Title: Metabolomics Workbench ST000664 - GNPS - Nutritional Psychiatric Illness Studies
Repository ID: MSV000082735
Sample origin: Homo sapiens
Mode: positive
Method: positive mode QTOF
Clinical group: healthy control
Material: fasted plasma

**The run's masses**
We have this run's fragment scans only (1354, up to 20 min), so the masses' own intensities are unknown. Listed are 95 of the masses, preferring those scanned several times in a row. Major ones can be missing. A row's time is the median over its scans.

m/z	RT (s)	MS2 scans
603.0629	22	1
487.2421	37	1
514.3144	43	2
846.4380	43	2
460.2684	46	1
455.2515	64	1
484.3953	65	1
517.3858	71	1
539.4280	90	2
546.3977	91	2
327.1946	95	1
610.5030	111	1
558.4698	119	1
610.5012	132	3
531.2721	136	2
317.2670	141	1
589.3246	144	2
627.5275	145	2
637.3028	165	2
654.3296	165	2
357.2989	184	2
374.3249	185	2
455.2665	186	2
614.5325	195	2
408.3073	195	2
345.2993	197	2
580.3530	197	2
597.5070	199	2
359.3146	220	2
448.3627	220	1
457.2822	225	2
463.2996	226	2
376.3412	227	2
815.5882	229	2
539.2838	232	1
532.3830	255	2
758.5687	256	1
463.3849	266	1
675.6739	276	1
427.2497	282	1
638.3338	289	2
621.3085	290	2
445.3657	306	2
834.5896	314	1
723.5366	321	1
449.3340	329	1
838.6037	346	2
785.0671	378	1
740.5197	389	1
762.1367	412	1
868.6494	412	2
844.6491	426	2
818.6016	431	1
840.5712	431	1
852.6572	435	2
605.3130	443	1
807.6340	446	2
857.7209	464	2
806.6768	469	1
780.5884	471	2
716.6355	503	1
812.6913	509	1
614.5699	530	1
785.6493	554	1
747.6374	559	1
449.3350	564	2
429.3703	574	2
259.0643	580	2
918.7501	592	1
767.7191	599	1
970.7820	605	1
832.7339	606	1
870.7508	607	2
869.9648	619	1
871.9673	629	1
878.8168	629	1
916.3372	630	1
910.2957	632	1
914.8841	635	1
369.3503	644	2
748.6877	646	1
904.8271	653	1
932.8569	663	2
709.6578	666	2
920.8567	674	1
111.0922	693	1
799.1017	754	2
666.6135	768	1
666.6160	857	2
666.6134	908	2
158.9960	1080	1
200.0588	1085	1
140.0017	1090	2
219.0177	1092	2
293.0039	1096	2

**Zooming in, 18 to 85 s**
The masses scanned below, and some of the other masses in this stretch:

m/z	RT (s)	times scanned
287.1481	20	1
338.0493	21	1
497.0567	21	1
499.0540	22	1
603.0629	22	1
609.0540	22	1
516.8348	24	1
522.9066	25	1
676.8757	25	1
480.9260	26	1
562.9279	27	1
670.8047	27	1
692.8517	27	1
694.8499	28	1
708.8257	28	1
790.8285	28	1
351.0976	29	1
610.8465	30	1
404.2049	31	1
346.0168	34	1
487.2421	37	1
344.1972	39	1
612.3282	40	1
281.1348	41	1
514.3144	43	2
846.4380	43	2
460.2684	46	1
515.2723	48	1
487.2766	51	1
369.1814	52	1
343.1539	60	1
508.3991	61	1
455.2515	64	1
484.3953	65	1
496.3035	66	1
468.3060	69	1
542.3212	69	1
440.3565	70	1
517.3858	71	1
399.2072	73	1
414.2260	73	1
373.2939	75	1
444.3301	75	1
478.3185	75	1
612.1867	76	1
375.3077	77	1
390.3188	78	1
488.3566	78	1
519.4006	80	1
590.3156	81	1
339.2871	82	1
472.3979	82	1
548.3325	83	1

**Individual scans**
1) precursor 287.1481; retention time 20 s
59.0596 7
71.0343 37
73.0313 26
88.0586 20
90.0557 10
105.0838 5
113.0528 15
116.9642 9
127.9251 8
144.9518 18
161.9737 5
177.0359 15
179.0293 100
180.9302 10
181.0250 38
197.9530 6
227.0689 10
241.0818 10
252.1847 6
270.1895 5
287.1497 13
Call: Small ions: 90.0557 C3H8NO2+, 59.0596 C2H7N2+. Formula: undetermined. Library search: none.

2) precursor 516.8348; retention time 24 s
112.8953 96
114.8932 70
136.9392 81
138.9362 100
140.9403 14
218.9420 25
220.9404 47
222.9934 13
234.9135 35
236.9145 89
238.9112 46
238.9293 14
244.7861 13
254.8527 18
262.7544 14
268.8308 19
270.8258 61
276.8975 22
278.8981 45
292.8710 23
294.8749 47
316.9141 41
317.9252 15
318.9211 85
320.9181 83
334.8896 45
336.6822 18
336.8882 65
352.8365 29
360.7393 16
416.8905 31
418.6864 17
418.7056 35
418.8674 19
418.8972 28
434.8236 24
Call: Reads as inorganic or metal-containing ion.

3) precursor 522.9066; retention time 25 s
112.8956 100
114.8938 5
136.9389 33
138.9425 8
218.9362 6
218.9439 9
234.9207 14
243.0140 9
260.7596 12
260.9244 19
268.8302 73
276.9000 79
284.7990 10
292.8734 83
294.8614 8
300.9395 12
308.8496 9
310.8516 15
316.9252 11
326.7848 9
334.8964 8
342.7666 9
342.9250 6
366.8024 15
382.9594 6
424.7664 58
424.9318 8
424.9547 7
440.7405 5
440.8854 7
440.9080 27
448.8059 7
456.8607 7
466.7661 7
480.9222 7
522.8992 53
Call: Reads as inorganic or metal-containing ion.

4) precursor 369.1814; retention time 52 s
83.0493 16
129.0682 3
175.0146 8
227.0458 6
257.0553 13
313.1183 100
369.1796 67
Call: Ion formula probably C21H25N2O4+.
Fragment ions:
  369.1796: precursor
  313.1183: C17H17N2O4+ (C4H8 lost)
  257.0553: C13H9N2O4+
  227.0458: C12H7N2O3+
  83.0493: C5H7O+

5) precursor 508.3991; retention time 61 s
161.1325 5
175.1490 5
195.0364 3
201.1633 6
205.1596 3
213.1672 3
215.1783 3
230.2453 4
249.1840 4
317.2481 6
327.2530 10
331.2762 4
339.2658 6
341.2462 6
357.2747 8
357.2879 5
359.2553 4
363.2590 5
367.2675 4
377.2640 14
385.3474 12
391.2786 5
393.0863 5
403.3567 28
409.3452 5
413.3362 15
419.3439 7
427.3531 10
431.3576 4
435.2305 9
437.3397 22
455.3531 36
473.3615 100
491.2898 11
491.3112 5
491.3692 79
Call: C30H54NO5+; most likely C30H50O5 as [M+NH4]+. No structure assigned.
Fragment ions:
  473.3615: C30H49O4+ (H2O + NH3 lost)
  455.3531: C30H47O3+ (2 H2O + NH3 lost)
  437.3397: C30H45O2+
  409.3452: C29H45O+
  403.3567: C27H47O2+
  385.3474: C27H45O+
  327.2530: C19H35O4+
  317.2481: C21H33O2+
  249.1840: C16H25O2+
  201.1633: C15H21+
  175.1490: C13H19+
  161.1325: C12H17+

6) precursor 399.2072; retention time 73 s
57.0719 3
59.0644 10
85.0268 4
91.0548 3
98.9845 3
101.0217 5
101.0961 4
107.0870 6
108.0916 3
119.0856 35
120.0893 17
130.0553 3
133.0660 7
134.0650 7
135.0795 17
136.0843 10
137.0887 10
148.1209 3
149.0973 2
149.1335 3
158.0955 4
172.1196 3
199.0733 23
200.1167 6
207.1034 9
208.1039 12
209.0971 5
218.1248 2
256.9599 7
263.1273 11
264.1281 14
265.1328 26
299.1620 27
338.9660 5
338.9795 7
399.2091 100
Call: Small ions: 149.1335 C11H17+, 149.0973 C10H13O+, 119.0856 C9H11+, 91.0548 C7H7+. Formula: undetermined. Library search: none.

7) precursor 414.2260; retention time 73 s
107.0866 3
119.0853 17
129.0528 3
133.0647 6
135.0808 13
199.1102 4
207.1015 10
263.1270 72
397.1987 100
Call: C24H32NO5+; most likely C24H28O5 as [M+NH4]+. No structure assigned.
Fragment ions:
  397.1987: C24H29O5+ (NH3 lost)
  263.1270: C15H19O4+
  207.1015: C12H15O3+
  135.0808: C9H11O+
  133.0647: C9H9O+
  119.0853: C9H11+

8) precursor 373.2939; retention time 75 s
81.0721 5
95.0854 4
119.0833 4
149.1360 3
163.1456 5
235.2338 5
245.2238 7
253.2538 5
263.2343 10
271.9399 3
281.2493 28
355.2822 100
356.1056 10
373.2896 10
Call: Ion formula probably C21H41O5+. Another ion of the same compound would help confirm this.
Fragment ions:
  355.2822: C21H39O4+ (H2O lost)
  281.2493: C18H33O2+ (C3H8O3 lost)
  253.2538: C17H33O+
  95.0854: C7H11+

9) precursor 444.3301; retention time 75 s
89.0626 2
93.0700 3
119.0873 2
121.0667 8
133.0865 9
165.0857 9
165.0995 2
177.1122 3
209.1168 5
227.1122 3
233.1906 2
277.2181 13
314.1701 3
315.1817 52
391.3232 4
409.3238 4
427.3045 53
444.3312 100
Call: Likely CC(C)(C)CC(C)(C)c1ccc(OCCOCCOCCOCCOCCO)cc1 (C24H42O6, [M+NH4]+).
Fragment ions:
  444.3312: precursor
  427.3045: C24H43O6+ (NH3 lost)
  315.1817: C16H27O6+ (*c1ccc(OCCOCCOCCOCCOCCO)cc1)
  209.1168: C12H17O3+
  93.0700: C7H9+
Ranked candidates for C24H42O6 [M+NH4]+:
  CC(C)(C)CC(C)(C)c1ccc(OCCOCCOCCOCCOCCO)cc1 (0.72)
  CCCCCC(C)(C)c1ccc(OCCOCCOCCOCCOCCO)cc1 (0.05)
  something else (0.23)

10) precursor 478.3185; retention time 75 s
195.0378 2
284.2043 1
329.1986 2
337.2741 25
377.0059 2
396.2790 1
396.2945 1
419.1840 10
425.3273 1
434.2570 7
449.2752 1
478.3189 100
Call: Ion formula probably C33H40N3+.
Fragment ions:
  478.3189: precursor
  434.2570: C30H32N3+ (C3H8 lost)
  337.2741: C24H35N+•
Ranked candidates:
  CCN=C1C=CC(=C(c2ccc(N(CC)CC)cc2)c2ccc(N(CC)CC)cc2)c2ccccc21 as [M+H]+ (0.39)
  cascade blue, CCNc1cc(C(=C2C=CC(=[N+](CC)CC)C=C2)c2ccc(N(CC)CC)cc2)cc2ccccc12 as [M]+ (0.09)
  something else (0.52)

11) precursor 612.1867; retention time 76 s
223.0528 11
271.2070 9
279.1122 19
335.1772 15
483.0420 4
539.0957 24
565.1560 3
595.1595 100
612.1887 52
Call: Tentative formulas, best first: C22H34N3O17+ 0.56. If C22H34N3O17+: fragment formulas: 595.1595 C22H31N2O17+, 539.0957 C18H23N2O17+, 335.1772 C21H23N2O2+, 279.1122 C17H15N2O2+, 271.2070 C19H27O+. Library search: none.

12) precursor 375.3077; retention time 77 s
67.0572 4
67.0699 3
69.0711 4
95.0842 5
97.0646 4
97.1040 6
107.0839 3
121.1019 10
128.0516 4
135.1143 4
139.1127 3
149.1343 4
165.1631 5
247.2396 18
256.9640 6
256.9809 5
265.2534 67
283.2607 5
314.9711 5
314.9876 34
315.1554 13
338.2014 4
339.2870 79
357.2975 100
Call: Ion formula probably C21H43O5+. Another ion of the same compound would help confirm this.

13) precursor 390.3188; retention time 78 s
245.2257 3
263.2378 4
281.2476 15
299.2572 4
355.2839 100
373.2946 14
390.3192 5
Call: C21H44NO5+; most likely C21H40O5 as [M+NH4]+. No structure assigned.
Fragment ions:
  390.3192: precursor
  373.2946: C21H41O5+ (NH3 lost)
  355.2839: C21H39O4+ (H2O + NH3 lost)
  299.2572: C18H35O3+ (C3H9NO2 lost)
  281.2476: C18H33O2+

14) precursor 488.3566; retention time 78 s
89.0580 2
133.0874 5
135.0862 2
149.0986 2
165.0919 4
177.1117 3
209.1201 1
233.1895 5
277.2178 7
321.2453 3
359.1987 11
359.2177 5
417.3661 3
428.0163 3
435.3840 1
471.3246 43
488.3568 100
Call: Composition C26H50NO7+; not identified further. This scan alone may not settle the call.

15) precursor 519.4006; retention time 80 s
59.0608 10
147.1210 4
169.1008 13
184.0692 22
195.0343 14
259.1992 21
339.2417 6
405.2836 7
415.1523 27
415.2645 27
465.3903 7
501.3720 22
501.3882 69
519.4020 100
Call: Small ions: 169.1008 C13H13+, 59.0608 C2H7N2+. Formula: undetermined. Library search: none.

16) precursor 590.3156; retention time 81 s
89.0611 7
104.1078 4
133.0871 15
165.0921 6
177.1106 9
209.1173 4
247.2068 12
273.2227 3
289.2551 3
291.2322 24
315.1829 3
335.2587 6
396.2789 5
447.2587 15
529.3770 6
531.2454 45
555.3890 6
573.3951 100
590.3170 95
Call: Ion formula probably C30H50NNaO7P+. This scan alone may not settle the call.

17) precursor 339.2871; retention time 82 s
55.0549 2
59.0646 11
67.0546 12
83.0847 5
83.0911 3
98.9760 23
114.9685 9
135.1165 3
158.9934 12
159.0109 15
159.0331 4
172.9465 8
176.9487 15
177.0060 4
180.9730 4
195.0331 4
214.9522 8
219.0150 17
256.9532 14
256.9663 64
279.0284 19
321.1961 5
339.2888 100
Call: Small ions: 135.1165 C10H15+, 83.0847 C6H11+, 67.0546 C5H7+. Formula: undetermined. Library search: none.

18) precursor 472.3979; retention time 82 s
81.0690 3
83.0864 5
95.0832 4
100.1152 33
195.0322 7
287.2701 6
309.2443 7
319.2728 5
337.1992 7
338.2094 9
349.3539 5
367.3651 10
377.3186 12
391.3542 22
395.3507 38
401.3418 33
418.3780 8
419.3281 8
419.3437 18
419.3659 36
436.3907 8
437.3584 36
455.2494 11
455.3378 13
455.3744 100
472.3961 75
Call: Ion formula probably C27H54NO5+. This scan alone may not settle the call.

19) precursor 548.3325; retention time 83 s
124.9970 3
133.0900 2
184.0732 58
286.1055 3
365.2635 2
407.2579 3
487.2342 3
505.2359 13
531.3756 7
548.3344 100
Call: Ion formula probably C27H51NO8P+.
Fragment ions:
  548.3344: precursor
  407.2579: C20H40O6P+
  184.0732: C5H15NO4P+

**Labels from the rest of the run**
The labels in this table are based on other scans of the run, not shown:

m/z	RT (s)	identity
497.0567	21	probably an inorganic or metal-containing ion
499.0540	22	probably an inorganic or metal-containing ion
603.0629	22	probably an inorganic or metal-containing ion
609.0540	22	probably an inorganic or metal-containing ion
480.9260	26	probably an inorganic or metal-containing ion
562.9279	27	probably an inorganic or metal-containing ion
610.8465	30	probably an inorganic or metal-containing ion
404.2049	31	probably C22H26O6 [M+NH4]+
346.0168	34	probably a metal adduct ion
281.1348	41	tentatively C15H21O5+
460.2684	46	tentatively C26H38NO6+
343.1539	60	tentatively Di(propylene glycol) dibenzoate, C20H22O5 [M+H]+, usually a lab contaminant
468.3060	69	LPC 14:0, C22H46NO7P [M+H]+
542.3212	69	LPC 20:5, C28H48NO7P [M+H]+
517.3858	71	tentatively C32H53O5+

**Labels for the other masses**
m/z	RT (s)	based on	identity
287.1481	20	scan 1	unlabelled
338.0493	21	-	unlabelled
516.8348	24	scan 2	probably an inorganic or metal-containing ion
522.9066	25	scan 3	probably an inorganic or metal-containing ion
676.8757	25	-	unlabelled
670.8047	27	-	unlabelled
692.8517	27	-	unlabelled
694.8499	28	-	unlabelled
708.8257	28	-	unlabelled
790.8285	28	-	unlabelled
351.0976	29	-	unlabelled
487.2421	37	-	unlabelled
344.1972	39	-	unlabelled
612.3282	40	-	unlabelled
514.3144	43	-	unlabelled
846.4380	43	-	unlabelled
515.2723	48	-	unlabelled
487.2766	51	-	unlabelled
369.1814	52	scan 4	tentatively C21H25N2O4+
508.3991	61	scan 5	probably C30H50O5 [M+NH4]+
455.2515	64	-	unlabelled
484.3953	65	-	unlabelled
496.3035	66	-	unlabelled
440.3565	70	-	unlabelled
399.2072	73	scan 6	unlabelled
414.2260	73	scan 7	probably C24H28O5 [M+NH4]+
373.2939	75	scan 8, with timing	probably [M+H]+ of the molecule that gives 390.3188 (C21H40O5)
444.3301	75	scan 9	likely CC(C)(C)CC(C)(C)c1ccc(OCCOCCOCCOCCOCCO)cc1, C24H42O6 [M+NH4]+, usually a lab contaminant
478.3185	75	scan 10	tentatively C33H40N3+
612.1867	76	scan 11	unlabelled
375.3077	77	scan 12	tentatively C21H43O5+
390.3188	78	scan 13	probably C21H40O5 [M+NH4]+
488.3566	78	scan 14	probably C26H50NO7+
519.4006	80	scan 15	unlabelled
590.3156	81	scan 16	tentatively C30H50NNaO7P+
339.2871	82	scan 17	unlabelled
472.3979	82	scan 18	tentatively C27H54NO5+
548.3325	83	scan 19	tentatively C27H51NO8P+

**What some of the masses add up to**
- At 78 s, 2 masses probably come from one molecule, C21H40O5: 390.3188 [M+NH4]+ and 373.2939 [M+H]+.